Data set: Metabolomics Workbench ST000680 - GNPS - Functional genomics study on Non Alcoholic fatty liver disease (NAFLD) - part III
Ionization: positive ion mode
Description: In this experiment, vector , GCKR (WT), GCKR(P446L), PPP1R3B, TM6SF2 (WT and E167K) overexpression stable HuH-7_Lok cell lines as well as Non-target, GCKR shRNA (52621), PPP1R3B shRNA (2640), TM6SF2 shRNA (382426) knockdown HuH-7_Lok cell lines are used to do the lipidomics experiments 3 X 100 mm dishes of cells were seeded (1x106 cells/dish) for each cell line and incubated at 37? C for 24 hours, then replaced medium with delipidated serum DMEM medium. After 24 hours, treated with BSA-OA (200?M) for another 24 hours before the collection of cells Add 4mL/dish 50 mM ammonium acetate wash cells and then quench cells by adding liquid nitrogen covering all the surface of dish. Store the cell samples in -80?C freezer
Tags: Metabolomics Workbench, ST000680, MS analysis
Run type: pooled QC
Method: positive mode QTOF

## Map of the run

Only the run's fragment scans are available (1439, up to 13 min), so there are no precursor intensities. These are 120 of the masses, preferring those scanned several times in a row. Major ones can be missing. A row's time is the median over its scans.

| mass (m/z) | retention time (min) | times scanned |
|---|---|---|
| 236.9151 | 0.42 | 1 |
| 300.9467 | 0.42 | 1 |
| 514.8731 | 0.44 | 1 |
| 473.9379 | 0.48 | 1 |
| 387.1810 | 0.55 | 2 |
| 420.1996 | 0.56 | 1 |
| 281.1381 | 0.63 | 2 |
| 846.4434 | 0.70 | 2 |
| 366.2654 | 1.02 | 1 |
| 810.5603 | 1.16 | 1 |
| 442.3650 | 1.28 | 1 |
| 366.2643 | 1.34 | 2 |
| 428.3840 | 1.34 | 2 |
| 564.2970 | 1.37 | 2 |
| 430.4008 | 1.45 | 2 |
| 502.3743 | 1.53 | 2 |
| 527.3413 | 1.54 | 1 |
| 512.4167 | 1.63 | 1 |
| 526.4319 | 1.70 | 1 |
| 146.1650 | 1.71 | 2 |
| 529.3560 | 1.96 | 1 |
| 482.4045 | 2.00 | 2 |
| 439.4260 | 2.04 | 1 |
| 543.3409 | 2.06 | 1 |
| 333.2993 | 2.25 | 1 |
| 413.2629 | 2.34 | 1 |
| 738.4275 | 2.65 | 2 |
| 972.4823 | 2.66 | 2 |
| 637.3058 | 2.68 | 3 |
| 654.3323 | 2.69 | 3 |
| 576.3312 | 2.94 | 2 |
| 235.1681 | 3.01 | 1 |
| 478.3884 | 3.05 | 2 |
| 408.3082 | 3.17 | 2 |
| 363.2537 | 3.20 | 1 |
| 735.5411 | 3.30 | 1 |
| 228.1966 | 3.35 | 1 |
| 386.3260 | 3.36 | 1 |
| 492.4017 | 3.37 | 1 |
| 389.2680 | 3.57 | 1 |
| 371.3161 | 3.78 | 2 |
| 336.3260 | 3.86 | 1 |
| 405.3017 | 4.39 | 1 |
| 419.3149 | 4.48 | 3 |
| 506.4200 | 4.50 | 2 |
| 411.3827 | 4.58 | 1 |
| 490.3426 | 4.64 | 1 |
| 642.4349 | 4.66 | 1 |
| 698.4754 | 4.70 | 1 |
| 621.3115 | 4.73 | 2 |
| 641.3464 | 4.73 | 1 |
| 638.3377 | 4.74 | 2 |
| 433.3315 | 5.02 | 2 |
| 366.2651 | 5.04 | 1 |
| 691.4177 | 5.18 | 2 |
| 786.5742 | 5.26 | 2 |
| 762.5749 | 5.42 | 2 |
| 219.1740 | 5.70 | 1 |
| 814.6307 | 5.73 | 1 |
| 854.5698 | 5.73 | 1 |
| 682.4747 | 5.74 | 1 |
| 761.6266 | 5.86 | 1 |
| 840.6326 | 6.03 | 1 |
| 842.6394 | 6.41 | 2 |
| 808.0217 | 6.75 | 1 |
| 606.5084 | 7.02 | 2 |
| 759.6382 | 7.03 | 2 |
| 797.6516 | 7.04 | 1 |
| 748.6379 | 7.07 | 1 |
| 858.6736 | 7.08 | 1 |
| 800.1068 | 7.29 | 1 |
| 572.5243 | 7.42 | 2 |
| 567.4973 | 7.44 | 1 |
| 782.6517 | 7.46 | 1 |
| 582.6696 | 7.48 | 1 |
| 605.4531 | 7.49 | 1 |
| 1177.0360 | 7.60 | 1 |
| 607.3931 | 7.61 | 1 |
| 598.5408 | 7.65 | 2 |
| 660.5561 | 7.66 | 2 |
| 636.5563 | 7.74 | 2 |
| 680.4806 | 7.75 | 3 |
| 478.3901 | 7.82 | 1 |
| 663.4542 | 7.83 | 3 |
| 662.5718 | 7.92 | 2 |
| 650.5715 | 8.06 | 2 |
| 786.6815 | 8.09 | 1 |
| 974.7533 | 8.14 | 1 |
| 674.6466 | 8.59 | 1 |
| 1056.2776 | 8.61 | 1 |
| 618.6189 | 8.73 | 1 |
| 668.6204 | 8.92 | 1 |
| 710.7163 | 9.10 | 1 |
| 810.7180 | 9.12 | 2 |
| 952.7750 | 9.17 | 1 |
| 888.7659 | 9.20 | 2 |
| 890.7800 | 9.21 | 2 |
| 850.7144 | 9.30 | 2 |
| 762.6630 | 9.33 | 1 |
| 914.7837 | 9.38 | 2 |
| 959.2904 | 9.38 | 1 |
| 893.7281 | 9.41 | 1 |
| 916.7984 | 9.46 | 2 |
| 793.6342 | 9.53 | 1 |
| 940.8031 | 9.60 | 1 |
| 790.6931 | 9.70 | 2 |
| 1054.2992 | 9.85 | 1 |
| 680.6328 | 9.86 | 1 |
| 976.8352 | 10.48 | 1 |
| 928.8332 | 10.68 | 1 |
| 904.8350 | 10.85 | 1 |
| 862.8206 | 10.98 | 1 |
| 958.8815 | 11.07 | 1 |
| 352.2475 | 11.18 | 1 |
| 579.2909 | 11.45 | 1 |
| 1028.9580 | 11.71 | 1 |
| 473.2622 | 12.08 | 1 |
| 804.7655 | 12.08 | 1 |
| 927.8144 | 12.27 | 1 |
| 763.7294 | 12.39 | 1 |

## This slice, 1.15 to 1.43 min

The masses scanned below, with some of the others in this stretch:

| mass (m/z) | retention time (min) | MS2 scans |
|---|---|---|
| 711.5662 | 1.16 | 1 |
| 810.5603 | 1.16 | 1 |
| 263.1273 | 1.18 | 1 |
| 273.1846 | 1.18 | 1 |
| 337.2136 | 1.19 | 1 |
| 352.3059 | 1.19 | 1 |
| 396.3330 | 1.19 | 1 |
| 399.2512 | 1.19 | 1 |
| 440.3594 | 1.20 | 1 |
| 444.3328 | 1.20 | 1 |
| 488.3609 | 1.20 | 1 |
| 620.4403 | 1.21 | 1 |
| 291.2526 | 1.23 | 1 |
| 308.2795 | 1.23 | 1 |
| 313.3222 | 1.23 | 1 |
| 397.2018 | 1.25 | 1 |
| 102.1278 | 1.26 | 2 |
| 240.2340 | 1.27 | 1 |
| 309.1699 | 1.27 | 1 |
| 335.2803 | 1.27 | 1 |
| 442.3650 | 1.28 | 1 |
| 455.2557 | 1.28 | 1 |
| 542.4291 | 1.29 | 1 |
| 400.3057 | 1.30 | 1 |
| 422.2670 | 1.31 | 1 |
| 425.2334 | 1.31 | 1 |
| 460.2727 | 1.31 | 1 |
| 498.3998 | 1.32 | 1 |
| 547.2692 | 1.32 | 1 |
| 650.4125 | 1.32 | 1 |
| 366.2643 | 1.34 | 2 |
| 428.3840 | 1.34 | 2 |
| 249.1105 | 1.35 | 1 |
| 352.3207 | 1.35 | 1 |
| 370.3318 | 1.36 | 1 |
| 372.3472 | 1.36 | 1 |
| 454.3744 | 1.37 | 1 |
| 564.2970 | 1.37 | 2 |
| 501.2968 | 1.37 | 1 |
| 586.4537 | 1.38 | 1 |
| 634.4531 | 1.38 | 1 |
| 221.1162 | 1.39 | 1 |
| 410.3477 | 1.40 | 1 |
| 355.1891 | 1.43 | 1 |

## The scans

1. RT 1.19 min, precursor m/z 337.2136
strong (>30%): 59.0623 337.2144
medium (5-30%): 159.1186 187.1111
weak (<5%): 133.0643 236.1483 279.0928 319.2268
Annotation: Ion formula probably C18H34KO3+. Another ion of the same compound would help confirm this.

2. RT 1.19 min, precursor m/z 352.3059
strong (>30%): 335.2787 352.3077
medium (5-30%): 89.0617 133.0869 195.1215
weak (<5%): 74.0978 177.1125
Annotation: C18H42NO5+; most likely C18H38O5 as [M+NH4]+. No structure assigned. (p = 0.92). Class: Organooxygen compounds.
Candidates for C18H38O5 [M+NH4]+, with the chance of each: 2-[2-[2-(2-decoxyethoxy)ethoxy]ethoxy]ethanol, CCCCCCCCCCOCCOCCOCCOCCO 0.49; 2-[2-[2-[2-(8-methylnonoxy)ethoxy]ethoxy]ethoxy]ethanol, CC(C)CCCCCCCOCCOCCOCCOCCO 0.04; not listed 0.47
Peak assignments: 352.3077 = C18H42NO5+ precursor; 335.2787 = C18H39O5+ loss of NH3; 195.1215 = C8H19O5+

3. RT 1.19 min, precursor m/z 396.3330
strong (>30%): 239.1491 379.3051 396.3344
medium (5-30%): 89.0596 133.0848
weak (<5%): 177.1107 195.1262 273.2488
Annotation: Tentatively 2-[2-[2-[2-(2-decoxyethoxy)ethoxy]ethoxy]ethoxy]ethanol, CCCCCCCCCCOCCOCCOCCOCCOCCO or a related isomer (C20H42O6, [M+NH4]+). (p = 0.51).
Candidates for C20H42O6 [M+NH4]+, with the chance of each: 2-[2-[2-[2-(2-decoxyethoxy)ethoxy]ethoxy]ethoxy]ethanol, CCCCCCCCCCOCCOCCOCCOCCOCCO 0.35; CC(C)CCCCCCCOCCOCCOCCOCCOCCO 0.11; CCCCCCC(C)CCOCCOCCOCCOCCOCCO 0.05; CCCCC(C)CCCCOCCOCCOCCOCCOCCO 0.05; CCCCCCCC(C)COCCOCCOCCOCCOCCO 0.05; not listed 0.39
Peak assignments: 396.3344 = C20H46NO6+ precursor; 379.3051 = C20H43O6+ loss of NH3; 239.1491 = C10H23O6+; 133.0848 = C6H13O3+; 89.0596 = C4H9O2+

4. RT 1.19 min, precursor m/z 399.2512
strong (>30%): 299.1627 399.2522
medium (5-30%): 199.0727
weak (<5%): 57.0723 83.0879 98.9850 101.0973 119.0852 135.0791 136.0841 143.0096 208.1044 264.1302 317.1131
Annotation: Putatively Tri(butoxyethyl)phosphate (C18H39O7P, [M+H]+): CCCCOCCOP(=O)(OCCOCCCC)OCCOCCCC Could also be CCCCOC(C)OP(=O)(OC(C)OCCCC)OC(C)OCCCC. Belongs to Organic acids and derivatives / Organic phosphoric acids and derivatives.
Peak assignments: 399.2522 = C18H40O7P+ precursor; 299.1627 = C12H28O6P+; 199.0727 = C6H16O5P+; 143.0096 = C2H8O5P+; 98.9850 = H4O4P+

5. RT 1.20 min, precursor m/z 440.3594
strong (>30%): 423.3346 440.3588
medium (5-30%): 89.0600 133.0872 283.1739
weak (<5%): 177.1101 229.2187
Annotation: The ion is C22H50NO7+. A better scan would help confirm this.

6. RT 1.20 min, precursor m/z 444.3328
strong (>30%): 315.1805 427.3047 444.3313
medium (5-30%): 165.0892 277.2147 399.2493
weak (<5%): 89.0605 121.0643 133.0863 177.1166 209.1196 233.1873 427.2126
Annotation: [M+NH4]+ of C24H42O6, probably CC(C)(C)CC(C)(C)c1ccc(OCCOCCOCCOCCOCCO)cc1. (p = 0.77). Class: Benzene and substituted derivatives.
Candidates for C24H42O6 [M+NH4]+, with the chance of each: CC(C)(C)CC(C)(C)c1ccc(OCCOCCOCCOCCOCCO)cc1 0.77; not listed 0.23
Peak assignments: 444.3313 = C24H46NO6+ precursor; 427.3047 = C24H43O6+ loss of NH3; 315.1805 = C16H27O6+ from *c1ccc(OCCOCCOCCOCCOCCO)cc1; 121.0643 = C8H9O+

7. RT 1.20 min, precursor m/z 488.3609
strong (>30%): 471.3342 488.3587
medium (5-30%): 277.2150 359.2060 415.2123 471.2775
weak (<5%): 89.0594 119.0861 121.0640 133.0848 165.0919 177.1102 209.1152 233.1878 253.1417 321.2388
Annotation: [M+NH4]+ of C26H46O7, probably CC(C)(C)CC(C)(C)c1ccc(OCCOCCOCCOCCOCCOCCO)cc1. (p = 0.77). Class: Benzene and substituted derivatives.
Candidates for C26H46O7 [M+NH4]+, with the chance of each: CC(C)(C)CC(C)(C)c1ccc(OCCOCCOCCOCCOCCOCCO)cc1 0.77; not listed 0.23
Peak assignments: 488.3587 = C26H50NO7+ precursor; 471.3342 = C26H47O7+ loss of NH3; 359.2060 = C18H31O7+ from *c1ccc(OCCOCCOCCOCCOCCOCCO)cc1; 165.0919 = C10H13O2+; 121.0640 = C8H9O+; 119.0861 = C9H11+

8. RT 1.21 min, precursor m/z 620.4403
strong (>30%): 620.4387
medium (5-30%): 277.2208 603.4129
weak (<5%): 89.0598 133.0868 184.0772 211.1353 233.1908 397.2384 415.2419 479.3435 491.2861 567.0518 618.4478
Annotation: [M+NH4]+ of C32H58O10; best candidate, uncertain: Igepal CA, CC(C)(C)CC(C)(C)c1ccc(OCCOCCOCCOCCOCCOCCOCCOCCOCCO)cc1. (p = 0.65). Class: Benzene and substituted derivatives.
Candidates for C32H58O10 [M+NH4]+, with the chance of each: Igepal CA, CC(C)(C)CC(C)(C)c1ccc(OCCOCCOCCOCCOCCOCCOCCOCCOCCO)cc1 0.65; CCCCCCCCc1ccc(OCCOCCOCCOCCOCCOCCOCCOCCOCCO)cc1 0.06; not listed 0.29
Peak assignments: 620.4387 = C32H62NO10+ precursor; 603.4129 = C32H59O10+ loss of NH3; 491.2861 = C24H43O10+; 233.1908 = C16H25O+; 133.0868 = C6H13O3+; 89.0598 = C4H9O2+

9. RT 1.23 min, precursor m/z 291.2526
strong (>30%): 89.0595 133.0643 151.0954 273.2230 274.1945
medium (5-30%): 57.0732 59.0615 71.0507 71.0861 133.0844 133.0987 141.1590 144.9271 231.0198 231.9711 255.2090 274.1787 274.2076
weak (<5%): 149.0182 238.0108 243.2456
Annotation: C16H35O4+; most likely C16H34O4 as [M+H]+. No structure assigned.

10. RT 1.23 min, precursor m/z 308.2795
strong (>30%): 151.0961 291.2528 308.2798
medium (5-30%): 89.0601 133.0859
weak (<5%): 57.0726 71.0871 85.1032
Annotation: Elutes with scan 9, and together they fit one molecule, C16H34O4, as [M+H]+ there and [M+NH4]+ here. So this ion is probably C16H38NO4+.
Candidates for C16H34O4 [M+NH4]+, with the chance of each: 2-[2-(2-decoxyethoxy)ethoxy]ethanol, CCCCCCCCCCOCCOCCOCCO 0.20; 2-[2-[2-(3-methylnonoxy)ethoxy]ethoxy]ethanol, CCCCCCC(C)CCOCCOCCOCCO 0.04; 2-[2-[2-(8-methylnonoxy)ethoxy]ethoxy]ethanol, CC(C)CCCCCCCOCCOCCOCCO 0.04; 2-[2-[2-(2-methylnonoxy)ethoxy]ethoxy]ethanol, CCCCCCCC(C)COCCOCCOCCO 0.03; not listed 0.69
Peak assignments: 308.2798 = C16H38NO4+ precursor; 291.2528 = C16H35O4+ loss of NH3; 151.0961 = C6H15O4+

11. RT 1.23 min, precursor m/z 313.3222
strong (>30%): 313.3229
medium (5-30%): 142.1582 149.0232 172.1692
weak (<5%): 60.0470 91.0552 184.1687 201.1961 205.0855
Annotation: C19H41N2O+; most likely C19H40N2O as [M+H]+. No structure assigned. (p = 0.89). Class: Carboxylic acids and derivatives.
Peak assignments: 313.3229 = C19H41N2O+ precursor; 184.1687 = C11H22NO+; 172.1692 = C10H22NO+; 142.1582 = C9H20N+; 91.0552 = C7H7+

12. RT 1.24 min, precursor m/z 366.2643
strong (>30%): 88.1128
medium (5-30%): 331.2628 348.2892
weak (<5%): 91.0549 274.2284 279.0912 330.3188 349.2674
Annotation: Ion formula probably C21H36NO4+. A better scan would help confirm this. (p = 0.84).
Peak assignments: 88.1128 = C5H14N+

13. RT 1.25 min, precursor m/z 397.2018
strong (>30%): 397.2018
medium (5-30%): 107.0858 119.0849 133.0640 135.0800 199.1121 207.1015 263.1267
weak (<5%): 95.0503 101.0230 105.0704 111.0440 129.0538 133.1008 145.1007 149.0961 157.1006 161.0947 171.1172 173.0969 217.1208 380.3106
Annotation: Ion formula probably C24H29O5+. (p = 0.58).
Candidates for C24H30O6 [M+H-H2O]+, with the chance of each: Dimethyldibenzylidene sorbitol, Cc1ccc(C2OC3COC(c4ccc(C)c(C)c4)OC3C(C(O)CO)O2)cc1C 0.10; Cc1cc(C)cc(C2OC3COC(c4cc(C)cc(C)c4)OC3C(C(O)CO)O2)c1 0.03; not listed 0.87
Peak assignments: 397.2018 = C24H29O5+ precursor; 263.1267 = C15H19O4+; 217.1208 = C14H17O2+; 207.1015 = C12H15O3+; 199.1121 = C14H15O+; 173.0969 = C12H13O+; 171.1172 = C13H15+; 157.1006 = C12H13+; 149.0961 = C10H13O+; 145.1007 = C11H13+; 135.0800 = C9H11O+; 133.1008 = C10H13+; 133.0640 = C9H9O+; 129.0538 = C6H9O3+; 119.0849 = C9H11+; 111.0440 = C6H7O2+; 107.0858 = C8H11+; 105.0704 = C8H9+; 101.0230 = C4H5O3+

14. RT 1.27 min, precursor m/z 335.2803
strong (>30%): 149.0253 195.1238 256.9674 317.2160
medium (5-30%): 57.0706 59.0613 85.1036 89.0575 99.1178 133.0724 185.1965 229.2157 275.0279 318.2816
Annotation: The ion is C18H39O5+. A better scan would help confirm this.

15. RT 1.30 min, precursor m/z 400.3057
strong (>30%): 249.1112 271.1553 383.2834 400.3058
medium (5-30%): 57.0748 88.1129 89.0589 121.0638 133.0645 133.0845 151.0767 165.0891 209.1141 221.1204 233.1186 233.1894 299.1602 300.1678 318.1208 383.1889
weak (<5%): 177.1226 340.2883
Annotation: The ion is C22H42NO5+. A better scan would help confirm this.

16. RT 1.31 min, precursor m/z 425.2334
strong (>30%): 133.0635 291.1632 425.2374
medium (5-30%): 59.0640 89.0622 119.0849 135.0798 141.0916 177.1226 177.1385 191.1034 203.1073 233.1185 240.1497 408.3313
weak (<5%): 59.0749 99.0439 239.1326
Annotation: Fragments with one fitting formula: 141.0916 C8H13O2+, 119.0849 C9H11+.

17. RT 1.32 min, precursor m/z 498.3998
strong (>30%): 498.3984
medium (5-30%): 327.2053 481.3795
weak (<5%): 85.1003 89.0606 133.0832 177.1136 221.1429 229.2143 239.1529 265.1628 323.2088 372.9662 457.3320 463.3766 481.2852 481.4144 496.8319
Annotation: Ion formula probably C25H56NO8+. A better scan would help confirm this.

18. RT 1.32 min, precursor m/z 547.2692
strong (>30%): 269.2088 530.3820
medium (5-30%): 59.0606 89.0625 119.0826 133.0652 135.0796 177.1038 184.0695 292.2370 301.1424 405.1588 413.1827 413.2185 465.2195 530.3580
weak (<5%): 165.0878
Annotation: Ion formula probably C33H39O7+. Another ion of the same compound would help confirm this.

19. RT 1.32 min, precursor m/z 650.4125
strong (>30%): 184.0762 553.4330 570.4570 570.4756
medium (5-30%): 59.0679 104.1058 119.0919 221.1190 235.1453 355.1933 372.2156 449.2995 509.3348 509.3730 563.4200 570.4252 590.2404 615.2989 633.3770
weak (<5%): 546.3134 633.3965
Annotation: Losses from the precursor: SO3 to 570.4570. Fragments with one fitting formula: 104.1058 C5H14NO+.

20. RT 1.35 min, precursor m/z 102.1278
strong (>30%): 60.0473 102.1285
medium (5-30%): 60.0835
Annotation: Ion formula probably C6H16N+.

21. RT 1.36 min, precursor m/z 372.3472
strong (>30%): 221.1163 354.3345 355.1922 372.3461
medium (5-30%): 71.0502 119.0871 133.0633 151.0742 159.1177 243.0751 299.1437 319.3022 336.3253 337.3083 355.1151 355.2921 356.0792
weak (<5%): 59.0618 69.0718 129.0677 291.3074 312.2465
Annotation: Ion formula probably C22H46NO3+. A better scan would help confirm this.

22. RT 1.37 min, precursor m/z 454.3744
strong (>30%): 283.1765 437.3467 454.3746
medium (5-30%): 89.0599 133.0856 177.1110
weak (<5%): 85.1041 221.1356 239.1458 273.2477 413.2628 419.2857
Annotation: Tentatively CCCCCCCCCCCOCCOCCOCCOCCOCCOCCO or a related isomer (C23H48O7, [M+NH4]+). (p = 0.50). Class: Organooxygen compounds.
Candidates for C23H48O7 [M+NH4]+, with the chance of each: CCCCCCCCCCCOCCOCCOCCOCCOCCOCCO 0.39; CCCCCCCCCC(C)OCCOCCOCCOCCOCCOCCO (in silico) 0.03; not listed 0.58
Peak assignments: 454.3746 = C23H52NO7+ precursor; 437.3467 = C23H49O7+ loss of NH3; 283.1765 = C12H27O7+; 177.1110 = C8H17O4+; 133.0856 = C6H13O3+; 89.0599 = C4H9O2+

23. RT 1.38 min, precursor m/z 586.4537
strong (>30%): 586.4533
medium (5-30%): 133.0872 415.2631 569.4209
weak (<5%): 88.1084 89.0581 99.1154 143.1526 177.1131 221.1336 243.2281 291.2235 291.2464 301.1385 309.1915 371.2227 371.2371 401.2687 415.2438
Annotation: The ion is C29H64NO10+. A better scan would help confirm this.

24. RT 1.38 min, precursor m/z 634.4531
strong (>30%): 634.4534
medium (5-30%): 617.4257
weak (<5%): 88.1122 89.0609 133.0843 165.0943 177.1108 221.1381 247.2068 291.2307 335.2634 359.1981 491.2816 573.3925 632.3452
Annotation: [M+NH4]+ of C33H60O10; best candidate, uncertain: Nonoxynol-9, CCCCCCCCCc1ccc(OCCOCCOCCOCCOCCOCCOCCOCCOCCO)cc1. (p = 0.65). Class: Phenol ethers.
Candidates for C33H60O10 [M+NH4]+, with the chance of each: Nonoxynol-9, CCCCCCCCCc1ccc(OCCOCCOCCOCCOCCOCCOCCOCCOCCO)cc1 0.65; CCC(C)CCC(CC)c1ccc(OCCOCCOCCOCCOCCOCCOCCOCCOCCO)cc1 0.07; CCC(C)CC(C)(CC)c1ccc(OCCOCCOCCOCCOCCOCCOCCOCCOCCO)cc1 0.06; CCCCCCC(C)(C)c1ccc(OCCOCCOCCOCCOCCOCCOCCOCCOCCO)cc1 0.04; not listed 0.18
Peak assignments: 634.4534 = C33H64NO10+ precursor; 617.4257 = C33H61O10+ loss of NH3; 491.2816 = C24H43O10+; 291.2307 = C19H31O2+; 247.2068 = C17H27O+; 221.1381 = C10H21O5+; 177.1108 = C8H17O4+

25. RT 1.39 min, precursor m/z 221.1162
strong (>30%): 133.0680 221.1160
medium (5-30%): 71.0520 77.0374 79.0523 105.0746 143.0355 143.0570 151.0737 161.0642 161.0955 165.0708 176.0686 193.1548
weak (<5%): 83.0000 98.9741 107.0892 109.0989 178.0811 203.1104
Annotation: The ion is C13H17O3+. A better scan would help confirm this.

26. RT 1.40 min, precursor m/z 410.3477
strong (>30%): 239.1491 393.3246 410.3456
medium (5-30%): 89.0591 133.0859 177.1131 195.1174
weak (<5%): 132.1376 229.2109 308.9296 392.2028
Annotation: The ion is C21H48NO6+. A better scan would help confirm this.

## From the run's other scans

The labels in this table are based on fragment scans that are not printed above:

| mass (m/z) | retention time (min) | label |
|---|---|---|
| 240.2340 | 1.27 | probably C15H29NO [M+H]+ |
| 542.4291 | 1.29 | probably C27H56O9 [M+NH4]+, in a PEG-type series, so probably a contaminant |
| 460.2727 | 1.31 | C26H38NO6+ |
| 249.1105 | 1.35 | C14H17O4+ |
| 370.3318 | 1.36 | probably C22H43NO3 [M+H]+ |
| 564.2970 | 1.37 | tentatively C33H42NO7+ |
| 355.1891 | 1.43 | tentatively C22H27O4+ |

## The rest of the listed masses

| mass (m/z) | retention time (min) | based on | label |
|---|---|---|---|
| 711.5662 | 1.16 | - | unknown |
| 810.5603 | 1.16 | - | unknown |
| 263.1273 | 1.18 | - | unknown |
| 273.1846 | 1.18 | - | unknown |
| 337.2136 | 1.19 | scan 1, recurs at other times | tentatively C18H34KO3+ (perhaps background, or a peak's tail) |
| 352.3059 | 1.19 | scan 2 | probably C18H38O5 [M+NH4]+, in a PEG-type series, so probably a contaminant |
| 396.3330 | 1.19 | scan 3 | tentatively 2-[2-[2-[2-(2-decoxyethoxy)ethoxy]ethoxy]ethoxy]ethanol or an isomer, C20H42O6 [M+NH4]+, usually a lab contaminant |
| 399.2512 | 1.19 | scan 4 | putatively Tri(butoxyethyl)phosphate or an isomer, C18H39O7P [M+H]+, usually a lab contaminant |
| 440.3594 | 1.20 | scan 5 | probably C22H50NO7+, in a PEG-type series, so probably a contaminant |
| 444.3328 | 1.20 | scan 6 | likely CC(C)(C)CC(C)(C)c1ccc(OCCOCCOCCOCCOCCO)cc1, C24H42O6 [M+NH4]+, usually a lab contaminant |
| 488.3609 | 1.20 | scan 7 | likely CC(C)(C)CC(C)(C)c1ccc(OCCOCCOCCOCCOCCOCCO)cc1, C26H46O7 [M+NH4]+, usually a lab contaminant |
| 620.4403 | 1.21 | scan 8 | tentatively Igepal CA, C32H58O10 [M+NH4]+, usually a lab contaminant |
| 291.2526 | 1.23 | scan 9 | probably C16H34O4 [M+H]+ |
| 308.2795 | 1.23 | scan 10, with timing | probably [M+NH4]+ of the molecule that gives 291.2526 (C16H34O4) |
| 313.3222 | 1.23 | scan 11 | probably C19H40N2O [M+H]+ |
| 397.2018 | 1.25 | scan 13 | tentatively C24H29O5+ |
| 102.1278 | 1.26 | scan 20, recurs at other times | tentatively C6H16N+ (perhaps background, or a peak's tail) |
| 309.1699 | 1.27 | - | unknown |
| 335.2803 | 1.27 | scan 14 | probably C18H39O5+ |
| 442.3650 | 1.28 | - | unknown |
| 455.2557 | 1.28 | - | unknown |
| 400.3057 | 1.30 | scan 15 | probably C22H42NO5+ |
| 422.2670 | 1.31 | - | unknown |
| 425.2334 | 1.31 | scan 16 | unknown |
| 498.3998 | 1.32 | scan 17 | tentatively C25H56NO8+, in a PEG-type series, so probably a contaminant |
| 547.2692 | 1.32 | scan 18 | tentatively C33H39O7+ |
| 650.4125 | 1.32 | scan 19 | unknown |
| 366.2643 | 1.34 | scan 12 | tentatively C21H36NO4+ |
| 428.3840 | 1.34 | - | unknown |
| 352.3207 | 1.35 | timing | probably [M+H-H2O]+ of the molecule that gives 370.3318 (C22H43NO3) |
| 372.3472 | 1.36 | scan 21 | tentatively C22H46NO3+ |
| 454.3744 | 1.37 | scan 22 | tentatively CCCCCCCCCCCOCCOCCOCCOCCOCCOCCO or an isomer, C23H48O7 [M+NH4]+, usually a lab contaminant |
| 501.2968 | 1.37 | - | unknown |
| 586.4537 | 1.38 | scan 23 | probably C29H64NO10+, in a PEG-type series, so probably a contaminant |
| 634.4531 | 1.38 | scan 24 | tentatively Nonoxynol-9, C33H60O10 [M+NH4]+, usually a lab contaminant |
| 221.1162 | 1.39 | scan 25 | probably C13H17O3+ |
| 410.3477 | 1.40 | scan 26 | probably C21H48NO6+, in a PEG-type series, so probably a contaminant |

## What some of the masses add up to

- At 1.23 min, 2 masses probably come from one molecule, C16H34O4: 291.2526 [M+H]+ and 308.2795 [M+NH4]+.
- At 1.36 min, 2 masses probably come from one molecule, C22H43NO3: 370.3318 [M+H]+ and 352.3207 [M+H-H2O]+.